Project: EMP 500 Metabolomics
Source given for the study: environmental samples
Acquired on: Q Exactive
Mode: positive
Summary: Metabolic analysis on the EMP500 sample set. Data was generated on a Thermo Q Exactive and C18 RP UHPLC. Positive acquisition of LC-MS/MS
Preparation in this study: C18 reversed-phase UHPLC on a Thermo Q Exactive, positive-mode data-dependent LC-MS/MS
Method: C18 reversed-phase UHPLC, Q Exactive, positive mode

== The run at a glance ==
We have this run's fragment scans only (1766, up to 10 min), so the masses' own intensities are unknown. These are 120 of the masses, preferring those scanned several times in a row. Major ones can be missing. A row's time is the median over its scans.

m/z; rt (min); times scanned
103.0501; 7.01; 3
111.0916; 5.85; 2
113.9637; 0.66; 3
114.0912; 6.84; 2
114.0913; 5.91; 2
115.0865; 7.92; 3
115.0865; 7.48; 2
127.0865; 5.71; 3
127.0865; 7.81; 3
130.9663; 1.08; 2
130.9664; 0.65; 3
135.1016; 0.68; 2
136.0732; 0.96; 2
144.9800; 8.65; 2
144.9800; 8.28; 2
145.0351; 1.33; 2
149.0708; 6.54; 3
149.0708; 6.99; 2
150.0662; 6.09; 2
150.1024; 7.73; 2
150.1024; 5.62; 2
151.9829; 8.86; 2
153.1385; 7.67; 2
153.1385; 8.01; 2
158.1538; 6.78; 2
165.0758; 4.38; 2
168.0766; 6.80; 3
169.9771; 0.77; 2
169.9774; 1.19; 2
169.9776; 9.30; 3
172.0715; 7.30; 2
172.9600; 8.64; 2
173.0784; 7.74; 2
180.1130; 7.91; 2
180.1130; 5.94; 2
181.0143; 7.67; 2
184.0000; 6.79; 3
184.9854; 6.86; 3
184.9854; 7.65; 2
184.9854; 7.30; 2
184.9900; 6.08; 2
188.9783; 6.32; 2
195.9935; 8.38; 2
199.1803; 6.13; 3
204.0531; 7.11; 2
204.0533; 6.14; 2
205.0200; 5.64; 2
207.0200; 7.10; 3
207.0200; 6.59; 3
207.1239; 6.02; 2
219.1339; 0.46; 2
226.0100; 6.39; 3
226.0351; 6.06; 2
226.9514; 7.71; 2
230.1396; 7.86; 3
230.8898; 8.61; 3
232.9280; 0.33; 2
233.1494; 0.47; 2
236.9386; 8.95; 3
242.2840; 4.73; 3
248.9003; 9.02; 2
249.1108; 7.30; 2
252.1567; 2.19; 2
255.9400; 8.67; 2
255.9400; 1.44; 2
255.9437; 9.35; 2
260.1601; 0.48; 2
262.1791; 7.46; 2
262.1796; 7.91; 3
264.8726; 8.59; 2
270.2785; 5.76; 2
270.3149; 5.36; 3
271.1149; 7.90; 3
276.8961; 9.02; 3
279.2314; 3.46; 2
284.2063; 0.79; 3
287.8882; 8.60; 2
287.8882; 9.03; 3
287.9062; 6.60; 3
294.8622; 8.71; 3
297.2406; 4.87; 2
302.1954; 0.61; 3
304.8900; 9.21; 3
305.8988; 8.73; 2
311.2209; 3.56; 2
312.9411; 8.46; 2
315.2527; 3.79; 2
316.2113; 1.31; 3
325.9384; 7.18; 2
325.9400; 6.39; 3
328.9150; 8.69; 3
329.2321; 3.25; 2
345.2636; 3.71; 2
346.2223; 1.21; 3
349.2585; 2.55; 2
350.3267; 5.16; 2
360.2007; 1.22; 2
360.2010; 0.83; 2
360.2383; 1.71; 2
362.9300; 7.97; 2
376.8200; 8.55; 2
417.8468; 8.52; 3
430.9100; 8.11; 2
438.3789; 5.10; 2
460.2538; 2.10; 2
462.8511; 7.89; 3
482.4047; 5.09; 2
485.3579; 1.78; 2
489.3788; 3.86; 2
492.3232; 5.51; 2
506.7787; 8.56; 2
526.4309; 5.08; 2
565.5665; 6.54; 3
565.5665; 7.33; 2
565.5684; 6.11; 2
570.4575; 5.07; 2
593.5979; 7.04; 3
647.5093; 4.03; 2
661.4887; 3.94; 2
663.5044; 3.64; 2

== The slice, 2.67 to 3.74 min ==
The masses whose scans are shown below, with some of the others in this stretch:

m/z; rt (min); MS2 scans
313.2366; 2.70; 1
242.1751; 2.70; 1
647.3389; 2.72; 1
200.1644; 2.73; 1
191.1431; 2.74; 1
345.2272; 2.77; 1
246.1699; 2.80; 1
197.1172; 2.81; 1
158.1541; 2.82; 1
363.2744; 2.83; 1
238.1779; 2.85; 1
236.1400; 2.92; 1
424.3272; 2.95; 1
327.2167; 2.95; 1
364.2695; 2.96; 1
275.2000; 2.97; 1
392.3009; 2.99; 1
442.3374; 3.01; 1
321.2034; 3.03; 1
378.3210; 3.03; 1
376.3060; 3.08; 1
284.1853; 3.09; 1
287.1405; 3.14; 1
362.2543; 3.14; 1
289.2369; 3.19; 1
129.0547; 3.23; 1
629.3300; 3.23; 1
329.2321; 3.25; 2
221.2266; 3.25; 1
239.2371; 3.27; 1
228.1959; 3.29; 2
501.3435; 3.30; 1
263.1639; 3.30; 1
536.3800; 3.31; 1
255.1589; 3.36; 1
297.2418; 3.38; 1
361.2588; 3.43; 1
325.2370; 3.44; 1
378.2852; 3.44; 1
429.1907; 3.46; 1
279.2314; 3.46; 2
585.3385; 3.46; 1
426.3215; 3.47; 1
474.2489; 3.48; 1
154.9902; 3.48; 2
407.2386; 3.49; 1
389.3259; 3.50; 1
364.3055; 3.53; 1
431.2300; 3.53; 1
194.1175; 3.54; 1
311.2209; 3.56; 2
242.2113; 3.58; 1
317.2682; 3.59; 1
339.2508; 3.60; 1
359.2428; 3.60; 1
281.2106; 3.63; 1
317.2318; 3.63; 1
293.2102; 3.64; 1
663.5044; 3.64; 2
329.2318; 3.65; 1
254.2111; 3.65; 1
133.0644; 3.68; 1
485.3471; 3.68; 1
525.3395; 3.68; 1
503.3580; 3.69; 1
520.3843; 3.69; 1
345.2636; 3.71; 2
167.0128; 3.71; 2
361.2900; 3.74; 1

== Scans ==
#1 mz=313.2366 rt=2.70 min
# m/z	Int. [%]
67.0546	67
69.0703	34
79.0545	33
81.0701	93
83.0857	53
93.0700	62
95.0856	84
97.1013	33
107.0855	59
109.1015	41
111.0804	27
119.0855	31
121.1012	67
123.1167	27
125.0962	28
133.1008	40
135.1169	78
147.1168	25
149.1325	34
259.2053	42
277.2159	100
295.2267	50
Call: A weak lead: FA 18:1;O3, C18H34O5, [M+H-H2O]+. Estimated probability 0.50.
Assigned peaks: 67.0546 = C5H7+ | 69.0703 = C5H9+ | 79.0545 = C6H7+ | 81.0701 = C6H9+ | 83.0857 = C6H11+ | 93.0700 = C7H9+ | 95.0856 = C7H11+ | 97.1013 = C7H13+ | 107.0855 = C8H11+ | 109.1015 = C8H13+ | 111.0804 = C7H11O+ | 119.0855 = C9H11+ | 121.1012 = C9H13+ | 123.1167 = C9H15+ | 125.0962 = C8H13O+ | 133.1008 = C10H13+ | 135.1169 = C10H15+ | 147.1168 = C11H15+ | 149.1325 = C11H17+ | 259.2053 = C18H27O+ | 277.2159 = C18H29O2+ | 295.2267 = C18H31O3+

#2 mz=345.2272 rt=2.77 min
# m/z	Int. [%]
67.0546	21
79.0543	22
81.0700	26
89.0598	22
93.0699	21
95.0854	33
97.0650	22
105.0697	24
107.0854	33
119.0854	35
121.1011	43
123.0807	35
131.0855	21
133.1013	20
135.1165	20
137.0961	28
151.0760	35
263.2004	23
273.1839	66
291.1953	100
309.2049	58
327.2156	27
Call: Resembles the [M+H-H2O]+ spectrum of FA 18:2;O3 (m/z 311.2217); the precursor differs by +H2O2. Ion formula C18H33O6+. The link is tentative.
Assigned peaks: 67.0546 = C5H7+ | 79.0543 = C6H7+ | 81.0700 = C6H9+ | 89.0598 = C4H9O2+ | 93.0699 = C7H9+ | 95.0854 = C7H11+ | 97.0650 = C6H9O+ | 105.0697 = C8H9+ | 107.0854 = C8H11+ | 119.0854 = C9H11+ | 121.1011 = C9H13+ | 123.0807 = C8H11O+ | 131.0855 = C10H11+ | 133.1013 = C10H13+ | 135.1165 = C10H15+ | 137.0961 = C9H13O+ | 151.0760 = C9H11O2+ | 263.2004 = C17H27O2+ | 273.1839 = C18H25O2+ | 291.1953 = C18H27O3+ | 309.2049 = C18H29O4+ | 327.2156 = C18H31O5+

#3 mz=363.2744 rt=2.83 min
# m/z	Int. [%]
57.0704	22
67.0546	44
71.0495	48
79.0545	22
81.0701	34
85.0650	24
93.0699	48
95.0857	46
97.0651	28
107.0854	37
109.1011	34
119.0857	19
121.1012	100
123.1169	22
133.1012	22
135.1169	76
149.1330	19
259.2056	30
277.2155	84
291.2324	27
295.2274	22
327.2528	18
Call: Ion C19H39O6+, likely [M+H]+ of C19H38O6; structure open. Estimated probability 0.95. Class: Fatty Acyls.
Assigned peaks: 57.0704 = C4H9+ | 67.0546 = C5H7+ | 71.0495 = C4H7O+ | 79.0545 = C6H7+ | 81.0701 = C6H9+ | 85.0650 = C5H9O+ | 93.0699 = C7H9+ | 95.0857 = C7H11+ | 97.0651 = C6H9O+ | 107.0854 = C8H11+ | 109.1011 = C8H13+ | 119.0857 = C9H11+ | 121.1012 = C9H13+ | 123.1169 = C9H15+ | 133.1012 = C10H13+ | 135.1169 = C10H15+ | 149.1330 = C11H17+ | 259.2056 = C18H27O+ | 277.2155 = C18H29O2+ | 291.2324 = C19H31O2+ | 295.2274 = C18H31O3+ | 327.2528 = C19H35O4+

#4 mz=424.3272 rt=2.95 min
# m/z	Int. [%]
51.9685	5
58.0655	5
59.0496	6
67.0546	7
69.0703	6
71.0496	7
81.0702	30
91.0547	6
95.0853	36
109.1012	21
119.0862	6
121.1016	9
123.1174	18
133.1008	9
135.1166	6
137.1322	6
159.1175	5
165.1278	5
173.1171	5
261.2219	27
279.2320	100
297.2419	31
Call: Ion formula probably C21H46NO7+. This ion alone may not settle the call. Estimated probability 0.87.
Assigned peaks: 58.0655 = C3H8N+ | 59.0496 = C3H7O+ | 67.0546 = C5H7+ | 69.0703 = C5H9+ | 71.0496 = C4H7O+ | 81.0702 = C6H9+ | 91.0547 = C7H7+ | 95.0853 = C7H11+ | 109.1012 = C8H13+ | 119.0862 = C9H11+ | 121.1016 = C9H13+ | 123.1174 = C9H15+ | 133.1008 = C10H13+ | 135.1166 = C10H15+ | 137.1322 = C10H17+ | 159.1175 = C12H15+ | 165.1278 = C11H17O+ | 173.1171 = C9H17O3+ | 261.2219 = C18H29O+ | 279.2320 = C18H31O2+ | 297.2419 = C18H33O3+

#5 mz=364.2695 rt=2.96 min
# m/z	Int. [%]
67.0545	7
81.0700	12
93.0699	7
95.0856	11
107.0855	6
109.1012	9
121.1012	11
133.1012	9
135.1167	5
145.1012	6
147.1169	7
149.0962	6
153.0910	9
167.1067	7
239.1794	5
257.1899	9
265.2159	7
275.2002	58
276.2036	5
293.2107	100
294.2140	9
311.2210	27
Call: Ion C18H38NO6+, likely [M+NH4]+ of C18H34O6; structure open. Estimated probability 0.98. Class: Fatty Acyls.
Possible structures for C18H34O6 [M+NH4]+ (probability): Phloionic acid, O=C(O)CCCCCCCC(O)C(O)CCCCCCCC(=O)O (0.46) | something else (0.54)
Assigned peaks: 67.0545 = C5H7+ | 81.0700 = C6H9+ | 93.0699 = C7H9+ | 95.0856 = C7H11+ | 107.0855 = C8H11+ | 109.1012 = C8H13+ | 121.1012 = C9H13+ | 133.1012 = C10H13+ | 135.1167 = C10H15+ | 145.1012 = C11H13+ | 147.1169 = C11H15+ | 149.0962 = C10H13O+ | 153.0910 = C9H13O2+ | 167.1067 = C10H15O2+ | 265.2159 = C17H29O2+ | 275.2002 = C18H27O2+ | 293.2107 = C18H29O3+ | 311.2210 = C18H31O4+

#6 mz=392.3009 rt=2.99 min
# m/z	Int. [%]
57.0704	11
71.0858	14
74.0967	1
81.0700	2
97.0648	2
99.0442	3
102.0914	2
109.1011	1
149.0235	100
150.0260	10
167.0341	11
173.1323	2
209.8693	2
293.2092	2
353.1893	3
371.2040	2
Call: Small ions: 71.0858 C5H11+, 57.0704 C4H9+. No confident formula. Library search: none.

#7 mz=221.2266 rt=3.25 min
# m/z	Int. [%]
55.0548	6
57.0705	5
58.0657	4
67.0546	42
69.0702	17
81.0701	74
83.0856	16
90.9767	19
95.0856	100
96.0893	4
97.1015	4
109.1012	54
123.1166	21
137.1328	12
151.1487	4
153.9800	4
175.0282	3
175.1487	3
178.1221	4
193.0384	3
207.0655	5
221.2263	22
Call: Ion formula C16H29+; adduct and structure open. Estimated probability 1.00.
Assigned peaks: 55.0548 = C4H7+ | 57.0705 = C4H9+ | 67.0546 = C5H7+ | 69.0702 = C5H9+ | 81.0701 = C6H9+ | 83.0856 = C6H11+ | 95.0856 = C7H11+ | 97.1015 = C7H13+ | 109.1012 = C8H13+ | 123.1166 = C9H15+ | 137.1328 = C10H17+ | 151.1487 = C11H19+ | 221.2263 = precursor

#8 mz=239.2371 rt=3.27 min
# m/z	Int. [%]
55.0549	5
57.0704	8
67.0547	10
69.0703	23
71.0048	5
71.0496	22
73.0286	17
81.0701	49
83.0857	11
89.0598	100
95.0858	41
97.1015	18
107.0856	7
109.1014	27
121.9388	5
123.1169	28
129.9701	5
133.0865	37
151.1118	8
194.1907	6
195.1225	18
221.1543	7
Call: Ion formula probably C16H31O+. Estimated probability 0.86.
Assigned peaks: 55.0549 = C4H7+ | 57.0704 = C4H9+ | 67.0547 = C5H7+ | 69.0703 = C5H9+ | 71.0496 = C4H7O+ | 81.0701 = C6H9+ | 83.0857 = C6H11+ | 95.0858 = C7H11+ | 97.1015 = C7H13+ | 107.0856 = C8H11+ | 109.1014 = C8H13+ | 123.1169 = C9H15+

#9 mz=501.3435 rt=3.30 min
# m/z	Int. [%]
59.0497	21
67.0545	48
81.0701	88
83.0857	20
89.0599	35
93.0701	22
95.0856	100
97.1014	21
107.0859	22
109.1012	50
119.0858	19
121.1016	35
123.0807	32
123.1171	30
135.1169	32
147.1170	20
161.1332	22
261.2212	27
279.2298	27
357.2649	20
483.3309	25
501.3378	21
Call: Candidate ion formulas, none certain: C27H49O8+ 0.70. Top candidate: [M+H]+ of C27H48O8. Under C27H49O8+: peaks explained: 483.3309 C27H47O7+, 357.2649 C20H37O5+, 261.2212 C18H29O+, 161.1332 C12H17+, 147.1170 C11H15+, 135.1169 C10H15+, 123.1171 C9H15+, 123.0807 C8H11O+, 121.1016 C9H13+, 119.0858 C9H11+, 109.1012 C8H13+, 107.0859 C8H11+, 97.1014 C7H13+, 95.0856 C7H11+, 93.0701 C7H9+, 83.0857 C6H11+, 81.0701 C6H9+, 67.0545 C5H7+, 59.0497 C3H7O+. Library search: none.

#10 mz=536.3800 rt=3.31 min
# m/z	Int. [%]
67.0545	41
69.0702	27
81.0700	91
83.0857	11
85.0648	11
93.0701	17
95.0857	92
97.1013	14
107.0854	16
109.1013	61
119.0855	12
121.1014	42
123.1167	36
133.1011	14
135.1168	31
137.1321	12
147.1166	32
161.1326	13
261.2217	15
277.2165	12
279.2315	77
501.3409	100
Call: Small ions: 161.1326 C12H17+, 147.1166 C11H15+, 137.1321 C10H17+, 135.1168 C10H15+, 133.1011 C10H13+, 123.1167 C9H15+, 121.1014 C9H13+, 119.0855 C9H11+, 109.1013 C8H13+, 107.0854 C8H11+, 97.1013 C7H13+, 95.0857 C7H11+, 93.0701 C7H9+, 83.0857 C6H11+, 81.0700 C6H9+, 69.0702 C5H9+, 67.0545 C5H7+. Candidate ion formulas, none certain: C27H54NO9+ 0.34. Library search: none.

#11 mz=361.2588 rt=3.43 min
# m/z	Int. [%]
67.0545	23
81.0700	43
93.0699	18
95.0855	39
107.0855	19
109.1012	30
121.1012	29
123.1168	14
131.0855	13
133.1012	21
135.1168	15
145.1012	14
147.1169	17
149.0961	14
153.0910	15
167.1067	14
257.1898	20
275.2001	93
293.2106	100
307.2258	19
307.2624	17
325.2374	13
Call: Ion C19H37O6+, likely [M+H]+ of C19H36O6; structure open. Estimated probability 0.96. Class: Fatty Acyls.
Assigned peaks: 67.0545 = C5H7+ | 81.0700 = C6H9+ | 93.0699 = C7H9+ | 95.0855 = C7H11+ | 107.0855 = C8H11+ | 109.1012 = C8H13+ | 121.1012 = C9H13+ | 123.1168 = C9H15+ | 131.0855 = C10H11+ | 133.1012 = C10H13+ | 135.1168 = C10H15+ | 145.1012 = C11H13+ | 147.1169 = C11H15+ | 149.0961 = C10H13O+ | 153.0910 = C9H13O2+ | 167.1067 = C10H15O2+ | 257.1898 = C18H25O+ | 275.2001 = C18H27O2+ | 293.2106 = C18H29O3+ | 307.2258 = C19H31O3+ | 325.2374 = C19H33O4+

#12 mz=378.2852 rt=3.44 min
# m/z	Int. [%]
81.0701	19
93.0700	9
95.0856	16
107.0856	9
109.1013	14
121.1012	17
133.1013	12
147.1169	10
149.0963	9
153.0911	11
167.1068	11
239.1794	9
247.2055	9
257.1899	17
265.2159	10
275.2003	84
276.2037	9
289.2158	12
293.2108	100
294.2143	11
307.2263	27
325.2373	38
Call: Comes out with scan 11, and together they fit one molecule, C19H36O6, as [M+H]+ there and [M+NH4]+ here. So this ion is probably C19H40NO6+.
Assigned peaks: 81.0701 = C6H9+ | 93.0700 = C7H9+ | 95.0856 = C7H11+ | 107.0856 = C8H11+ | 109.1013 = C8H13+ | 121.1012 = C9H13+ | 133.1013 = C10H13+ | 147.1169 = C11H15+ | 149.0963 = C10H13O+ | 153.0911 = C9H13O2+ | 167.1068 = C10H15O2+ | 247.2055 = C17H27O+ | 265.2159 = C17H29O2+ | 275.2003 = C18H27O2+ | 289.2158 = C19H29O2+ | 293.2108 = C18H29O3+ | 307.2263 = C19H31O3+ | 325.2373 = C19H33O4+

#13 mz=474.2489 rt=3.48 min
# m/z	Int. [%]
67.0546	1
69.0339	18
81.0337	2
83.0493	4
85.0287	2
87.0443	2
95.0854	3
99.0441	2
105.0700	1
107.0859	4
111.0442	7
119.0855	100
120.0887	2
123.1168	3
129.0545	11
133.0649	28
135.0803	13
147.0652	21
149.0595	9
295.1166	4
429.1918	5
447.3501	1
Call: Best formula C25H33N5O3 as [M+Na]+; not identified further.
Assigned peaks: 69.0339 = C4H5O+ | 83.0493 = C5H7O+ | 111.0442 = C6H7O2+ | 119.0855 = C9H11+ | 129.0545 = C6H9O3+ | 133.0649 = C9H9O+ | 135.0803 = C9H11O+ | 149.0595 = C9H9O2+ | 295.1166 = C14H16N4NaO2+ | 429.1918 = C23H26N4NaO3+

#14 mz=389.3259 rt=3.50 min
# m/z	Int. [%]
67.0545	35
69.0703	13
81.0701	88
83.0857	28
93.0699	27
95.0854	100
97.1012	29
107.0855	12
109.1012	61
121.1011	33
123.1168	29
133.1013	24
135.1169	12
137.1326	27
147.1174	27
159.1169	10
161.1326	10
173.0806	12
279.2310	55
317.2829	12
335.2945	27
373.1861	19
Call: Ion C22H45O5+, likely [M+H]+ of C22H44O5; structure open. Estimated probability 0.96.
Assigned peaks: 67.0545 = C5H7+ | 69.0703 = C5H9+ | 81.0701 = C6H9+ | 83.0857 = C6H11+ | 93.0699 = C7H9+ | 95.0854 = C7H11+ | 97.1012 = C7H13+ | 107.0855 = C8H11+ | 109.1012 = C8H13+ | 121.1011 = C9H13+ | 123.1168 = C9H15+ | 133.1013 = C10H13+ | 135.1169 = C10H15+ | 137.1326 = C10H17+ | 147.1174 = C11H15+ | 159.1169 = C12H15+ | 161.1326 = C12H17+ | 173.0806 = C8H13O4+ | 317.2829 = C22H37O+ | 335.2945 = C22H39O2+

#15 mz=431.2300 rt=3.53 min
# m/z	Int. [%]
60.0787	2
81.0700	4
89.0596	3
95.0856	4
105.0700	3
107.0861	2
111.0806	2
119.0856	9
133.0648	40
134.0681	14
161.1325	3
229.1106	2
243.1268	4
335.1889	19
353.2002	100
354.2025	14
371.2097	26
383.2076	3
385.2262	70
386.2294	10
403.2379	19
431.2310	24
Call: Losses from the precursor: CH2O2 to 385.2262, C2H4O2 to 371.2097. Small ions: 119.0856 C9H11+. No confident formula. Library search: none.

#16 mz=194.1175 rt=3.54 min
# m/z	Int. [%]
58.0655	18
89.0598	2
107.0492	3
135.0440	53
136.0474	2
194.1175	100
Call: Ion C11H16NO2+, likely [M]+ of C11H16NO2; structure open. Estimated probability 0.88.
Possible structures for C11H16NO2 [M]+ (probability): (4-carboxyphenyl)methyl-trimethylazanium, C[N+](C)(C)Cc1ccc(C(=O)O)cc1 (0.57) | (3-carboxyphenyl)methyl-trimethylazanium, C[N+](C)(C)Cc1cccc(C(=O)O)c1 (0.06) | something else (0.37)
Assigned peaks: 58.0655 = C3H8N+ | 107.0492 = C7H7O+ | 135.0440 = C8H7O2+ | 194.1175 = precursor

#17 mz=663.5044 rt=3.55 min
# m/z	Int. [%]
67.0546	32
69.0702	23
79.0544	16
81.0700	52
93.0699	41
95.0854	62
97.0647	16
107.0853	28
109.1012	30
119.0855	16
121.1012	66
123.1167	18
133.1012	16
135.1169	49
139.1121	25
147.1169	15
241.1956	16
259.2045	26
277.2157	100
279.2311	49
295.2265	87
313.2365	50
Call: Candidate ion formulas, none certain: C36H71O10+ 0.51. Top candidate: [M+H]+ of C36H70O10. Under C36H71O10+: assigned ions: 313.2365 C18H33O4+, 295.2265 C18H31O3+, 279.2311 C18H31O2+, 277.2157 C18H29O2+, 259.2045 C18H27O+, 241.1956 C18H25+, 147.1169 C11H15+, 139.1121 C9H15O+, 135.1169 C10H15+, 133.1012 C10H13+, 123.1167 C9H15+, 121.1012 C9H13+, 119.0855 C9H11+, 109.1012 C8H13+, 107.0853 C8H11+, 97.0647 C6H9O+, 95.0854 C7H11+, 93.0699 C7H9+, 81.0700 C6H9+, 79.0544 C6H7+, 69.0702 C5H9+, 67.0546 C5H7+. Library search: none.

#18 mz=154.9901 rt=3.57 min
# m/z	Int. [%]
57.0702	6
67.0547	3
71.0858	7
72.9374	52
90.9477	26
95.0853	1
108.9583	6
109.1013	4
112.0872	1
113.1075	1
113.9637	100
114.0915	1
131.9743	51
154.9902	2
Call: Likely inorganic or metal-containing ion. Estimated probability 0.80.

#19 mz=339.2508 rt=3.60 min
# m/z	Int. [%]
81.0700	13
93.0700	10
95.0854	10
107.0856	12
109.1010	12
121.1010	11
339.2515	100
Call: Tentatively 9,10-Dihydroxystearic acid, CCCCCCCCC(O)C(O)CCCCCCCC(=O)O or a related isomer (C18H36O4, [M+Na]+). Estimated probability 0.64. Class: Fatty Acyls.
Possible structures for C18H36O4 [M+Na]+ (probability): 9,10-Dihydroxystearic acid, CCCCCCCCC(O)C(O)CCCCCCCC(=O)O (0.22) | 9,18-dihydroxyoctadecanoic acid, O=C(O)CCCCCCCC(O)CCCCCCCCCO (0.05) | 10,11-dihydroxy stearic acid, CCCCCCCC(O)C(O)CCCCCCCCC(=O)O (0.03) | 10,18-dihydroxyoctadecanoic acid, O=C(O)CCCCCCCCC(O)CCCCCCCCO (0.03) | something else (0.67)
Assigned peaks: 81.0700 = C6H9+ | 93.0700 = C7H9+ | 95.0854 = C7H11+ | 107.0856 = C8H11+ | 109.1010 = C8H13+ | 121.1010 = C9H13+ | 339.2515 = precursor

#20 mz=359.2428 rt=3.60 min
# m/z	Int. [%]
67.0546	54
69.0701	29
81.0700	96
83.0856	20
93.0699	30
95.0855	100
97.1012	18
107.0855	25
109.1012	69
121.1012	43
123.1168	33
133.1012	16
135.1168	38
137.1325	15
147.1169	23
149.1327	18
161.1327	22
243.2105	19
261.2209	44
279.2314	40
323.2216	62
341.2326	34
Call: Ion C19H35O6+, likely [M+H]+ of C19H34O6; structure open. Estimated probability 0.76.
Assigned peaks: 67.0546 = C5H7+ | 69.0701 = C5H9+ | 81.0700 = C6H9+ | 83.0856 = C6H11+ | 93.0699 = C7H9+ | 95.0855 = C7H11+ | 97.1012 = C7H13+ | 107.0855 = C8H11+ | 109.1012 = C8H13+ | 121.1012 = C9H13+ | 123.1168 = C9H15+ | 133.1012 = C10H13+ | 135.1168 = C10H15+ | 137.1325 = C10H17+ | 147.1169 = C11H15+ | 149.1327 = C11H17+ | 161.1327 = C12H17+ | 243.2105 = C18H27+ | 261.2209 = C18H29O+ | 279.2314 = C18H31O2+ | 323.2216 = C19H31O4+ | 341.2326 = C19H33O5+

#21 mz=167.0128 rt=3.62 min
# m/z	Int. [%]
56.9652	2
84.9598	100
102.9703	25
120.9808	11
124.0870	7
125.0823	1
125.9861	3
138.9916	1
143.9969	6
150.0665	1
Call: Likely inorganic or metal-containing ion. Estimated probability 0.80.

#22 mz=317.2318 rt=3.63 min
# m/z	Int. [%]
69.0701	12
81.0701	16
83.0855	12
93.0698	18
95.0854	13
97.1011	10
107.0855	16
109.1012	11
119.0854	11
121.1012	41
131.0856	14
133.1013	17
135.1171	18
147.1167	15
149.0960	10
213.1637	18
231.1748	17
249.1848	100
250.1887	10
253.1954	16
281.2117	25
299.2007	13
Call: Ion C17H33O5+, likely [M+H]+ of C17H32O5; structure open. Estimated probability 0.97.
Assigned peaks: 69.0701 = C5H9+ | 81.0701 = C6H9+ | 83.0855 = C6H11+ | 93.0698 = C7H9+ | 95.0854 = C7H11+ | 97.1011 = C7H13+ | 107.0855 = C8H11+ | 109.1012 = C8H13+ | 119.0854 = C9H11+ | 121.1012 = C9H13+ | 131.0856 = C10H11+ | 133.1013 = C10H13+ | 135.1171 = C10H15+ | 147.1167 = C11H15+ | 149.0960 = C10H13O+ | 213.1637 = C16H21+ | 231.1748 = C16H23O+ | 249.1848 = C16H25O2+ | 281.2117 = C17H29O3+

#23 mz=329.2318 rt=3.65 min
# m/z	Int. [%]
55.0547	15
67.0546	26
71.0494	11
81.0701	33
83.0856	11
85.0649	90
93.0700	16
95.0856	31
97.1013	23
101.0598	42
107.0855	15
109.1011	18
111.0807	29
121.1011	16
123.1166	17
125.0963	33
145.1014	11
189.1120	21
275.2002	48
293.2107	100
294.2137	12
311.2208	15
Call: A weak lead: FA 18:2;O3, C18H32O5, [M+H]+. Estimated probability 0.52.
Assigned peaks: 55.0547 = C4H7+ | 67.0546 = C5H7+ | 71.0494 = C4H7O+ | 81.0701 = C6H9+ | 83.0856 = C6H11+ | 85.0649 = C5H9O+ | 93.0700 = C7H9+ | 95.0856 = C7H11+ | 97.1013 = C7H13+ | 101.0598 = C5H9O2+ | 107.0855 = C8H11+ | 109.1011 = C8H13+ | 111.0807 = C7H11O+ | 121.1011 = C9H13+ | 123.1166 = C9H15+ | 125.0963 = C8H13O+ | 145.1014 = C11H13+ | 189.1120 = C9H17O4+ | 275.2002 = C18H27O2+ | 293.2107 = C18H29O3+ | 311.2208 = C18H31O4+

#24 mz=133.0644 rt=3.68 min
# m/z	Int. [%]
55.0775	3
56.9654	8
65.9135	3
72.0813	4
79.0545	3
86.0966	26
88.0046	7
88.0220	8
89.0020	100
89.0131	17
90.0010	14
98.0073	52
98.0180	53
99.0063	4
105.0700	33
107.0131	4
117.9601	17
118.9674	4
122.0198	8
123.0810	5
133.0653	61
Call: Losses from the precursor: CO to 105.0700. Small ions: 105.0700 C8H9+, 86.0966 C5H12N+. Often a marker: 86.0966 (leucine or isoleucine immonium); isomers are possible. No confident formula. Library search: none.

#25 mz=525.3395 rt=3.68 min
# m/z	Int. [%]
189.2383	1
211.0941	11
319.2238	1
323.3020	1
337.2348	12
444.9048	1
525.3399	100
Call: Ion formula probably C27H50NaO8+. Estimated probability 0.68.
Assigned peaks: 211.0941 = C9H16NaO4+ | 319.2238 = C18H32NaO3+ | 337.2348 = C18H34NaO4+ | 525.3399 = precursor

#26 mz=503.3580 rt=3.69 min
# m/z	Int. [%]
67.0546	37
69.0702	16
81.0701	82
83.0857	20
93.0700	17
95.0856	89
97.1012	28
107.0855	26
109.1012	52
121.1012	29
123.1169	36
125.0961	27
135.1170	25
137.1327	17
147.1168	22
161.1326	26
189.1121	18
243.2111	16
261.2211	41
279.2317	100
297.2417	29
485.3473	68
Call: Ion C27H51O8+, likely [M+H]+ of C27H50O8; structure open. Estimated probability 0.71.
Assigned peaks: 67.0546 = C5H7+ | 69.0702 = C5H9+ | 81.0701 = C6H9+ | 83.0857 = C6H11+ | 93.0700 = C7H9+ | 95.0856 = C7H11+ | 97.1012 = C7H13+ | 107.0855 = C8H11+ | 109.1012 = C8H13+ | 121.1012 = C9H13+ | 123.1169 = C9H15+ | 125.0961 = C8H13O+ | 135.1170 = C10H15+ | 137.1327 = C10H17+ | 147.1168 = C11H15+ | 161.1326 = C12H17+ | 189.1121 = C9H17O4+ | 243.2111 = C18H27+ | 261.2211 = C18H29O+ | 279.2317 = C18H31O2+ | 297.2417 = C18H33O3+ | 485.3473 = C27H49O7+

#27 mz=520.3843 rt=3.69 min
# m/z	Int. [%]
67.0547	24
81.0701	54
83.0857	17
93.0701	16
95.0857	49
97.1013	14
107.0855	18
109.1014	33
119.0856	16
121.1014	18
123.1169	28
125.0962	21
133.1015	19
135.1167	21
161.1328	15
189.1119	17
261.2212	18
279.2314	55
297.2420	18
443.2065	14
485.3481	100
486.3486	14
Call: Elutes with scan 26, and the two masses fit one molecule, C27H50O8, as [M+H]+ there and [M+NH4]+ here. The ion is then C27H54NO8+.
Assigned peaks: 67.0547 = C5H7+ | 81.0701 = C6H9+ | 83.0857 = C6H11+ | 93.0701 = C7H9+ | 95.0857 = C7H11+ | 97.1013 = C7H13+ | 107.0855 = C8H11+ | 109.1014 = C8H13+ | 119.0856 = C9H11+ | 121.1014 = C9H13+ | 123.1169 = C9H15+ | 125.0962 = C8H13O+ | 133.1015 = C10H13+ | 135.1167 = C10H15+ | 161.1328 = C12H17+ | 189.1119 = C9H17O4+ | 261.2212 = C18H29O+ | 279.2314 = C18H31O2+ | 297.2420 = C18H33O3+ | 485.3481 = C27H49O7+

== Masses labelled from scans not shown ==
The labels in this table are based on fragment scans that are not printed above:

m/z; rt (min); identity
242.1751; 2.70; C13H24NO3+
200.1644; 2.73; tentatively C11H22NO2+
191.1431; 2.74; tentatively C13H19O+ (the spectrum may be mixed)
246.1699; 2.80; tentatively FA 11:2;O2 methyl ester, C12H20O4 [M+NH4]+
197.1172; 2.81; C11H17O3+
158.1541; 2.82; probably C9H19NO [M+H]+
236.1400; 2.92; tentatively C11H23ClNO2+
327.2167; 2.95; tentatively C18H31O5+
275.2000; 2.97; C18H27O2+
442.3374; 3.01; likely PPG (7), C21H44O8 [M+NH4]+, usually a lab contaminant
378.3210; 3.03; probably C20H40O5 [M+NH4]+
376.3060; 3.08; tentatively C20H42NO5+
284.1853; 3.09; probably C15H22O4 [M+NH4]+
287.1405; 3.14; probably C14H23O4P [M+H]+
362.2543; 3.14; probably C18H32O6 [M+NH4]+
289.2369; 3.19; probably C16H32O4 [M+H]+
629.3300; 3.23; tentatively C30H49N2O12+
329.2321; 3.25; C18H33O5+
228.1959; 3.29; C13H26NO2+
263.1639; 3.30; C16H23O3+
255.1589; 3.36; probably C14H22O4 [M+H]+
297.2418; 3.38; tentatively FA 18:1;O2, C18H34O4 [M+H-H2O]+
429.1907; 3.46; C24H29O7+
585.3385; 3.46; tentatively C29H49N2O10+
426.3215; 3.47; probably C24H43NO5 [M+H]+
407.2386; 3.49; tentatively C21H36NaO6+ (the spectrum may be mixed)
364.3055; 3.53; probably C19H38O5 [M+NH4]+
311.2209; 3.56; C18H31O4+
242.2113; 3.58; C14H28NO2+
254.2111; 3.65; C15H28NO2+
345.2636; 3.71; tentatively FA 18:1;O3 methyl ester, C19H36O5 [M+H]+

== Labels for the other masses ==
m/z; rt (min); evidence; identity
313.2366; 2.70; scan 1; tentatively FA 18:1;O3, C18H34O5 [M+H-H2O]+
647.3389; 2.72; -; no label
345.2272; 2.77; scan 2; C18H33O6+
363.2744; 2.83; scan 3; probably C19H38O6 [M+H]+
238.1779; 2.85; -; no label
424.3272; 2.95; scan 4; tentatively C21H46NO7+
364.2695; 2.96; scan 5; probably C18H34O6 [M+NH4]+
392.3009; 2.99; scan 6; no label
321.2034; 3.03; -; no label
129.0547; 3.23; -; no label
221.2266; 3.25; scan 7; C16H29+
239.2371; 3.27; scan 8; tentatively C16H31O+
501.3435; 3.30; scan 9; no label
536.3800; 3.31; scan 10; no label
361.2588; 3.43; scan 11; probably C19H36O6 [M+H]+
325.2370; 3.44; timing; probably [M+H-2H2O]+ of the molecule that gives 361.2588 (C19H36O6)
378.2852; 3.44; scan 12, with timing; probably [M+NH4]+ of the molecule that gives 361.2588 (C19H36O6)
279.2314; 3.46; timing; probably [M+H-2H2O]+ of the molecule that gives 297.2418 (tentatively FA 18:1;O2)
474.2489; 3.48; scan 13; probably C25H33N5O3 [M+Na]+
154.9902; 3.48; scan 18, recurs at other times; probably an inorganic or metal-containing ion (perhaps background, or a peak's tail)
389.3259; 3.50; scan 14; probably C22H44O5 [M+H]+
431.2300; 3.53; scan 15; no label
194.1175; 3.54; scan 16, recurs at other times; probably C11H16NO2 [M]+ (perhaps background, or a peak's tail)
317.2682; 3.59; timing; probably [M+H]+ of the molecule that gives 339.2508 (tentatively 9,10-Dihydroxystearic acid or an isomer)
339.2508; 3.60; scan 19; tentatively 9,10-Dihydroxystearic acid or an isomer, C18H36O4 [M+Na]+
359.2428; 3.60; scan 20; probably C19H34O6 [M+H]+
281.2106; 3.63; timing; probably [M+H-2H2O]+ of the molecule that gives 317.2318 (C17H32O5)
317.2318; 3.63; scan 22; probably C17H32O5 [M+H]+
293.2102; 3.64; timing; probably [M+H-2H2O]+ of the molecule that gives 329.2318 (tentatively FA 18:2;O3)
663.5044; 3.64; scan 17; no label
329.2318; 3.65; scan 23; tentatively FA 18:2;O3, C18H32O5 [M+H]+
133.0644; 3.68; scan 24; no label
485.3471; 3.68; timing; probably [M+H-H2O]+ of the molecule that gives 503.3580 (C27H50O8)
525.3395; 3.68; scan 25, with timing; probably [M+Na]+ of the molecule that gives 503.3580 (C27H50O8)
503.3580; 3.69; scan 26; probably C27H50O8 [M+H]+
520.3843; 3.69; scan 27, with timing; probably [M+NH4]+ of the molecule that gives 503.3580 (C27H50O8)
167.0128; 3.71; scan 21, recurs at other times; probably an inorganic or metal-containing ion (perhaps background, or a peak's tail)
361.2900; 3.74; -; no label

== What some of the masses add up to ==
- At 3.38 min, 2 masses probably come from one molecule, tentatively FA 18:1;O2 (C18H34O4): 297.2418 [M+H-H2O]+ and 279.2314 [M+H-2H2O]+.
- At 3.43 min, 3 masses probably come from one molecule, C19H36O6: 361.2588 [M+H]+, 378.2852 [M+NH4]+ and 325.2370 [M+H-2H2O]+.
- At 3.60 min, 2 masses probably come from one molecule, tentatively 9,10-Dihydroxystearic acid or an isomer (C18H36O4): 339.2508 [M+Na]+ and 317.2682 [M+H]+.
- At 3.63 min, 2 masses probably come from one molecule, C17H32O5: 317.2318 [M+H]+ and 281.2106 [M+H-2H2O]+.
- At 3.65 min, 2 masses probably come from one molecule, tentatively FA 18:2;O3 (C18H32O5): 329.2318 [M+H]+ and 293.2102 [M+H-2H2O]+.
- At 3.69 min, 4 masses probably come from one molecule, C27H50O8: 503.3580 [M+H]+, 525.3395 [M+Na]+, 520.3843 [M+NH4]+ and 485.3471 [M+H-H2O]+.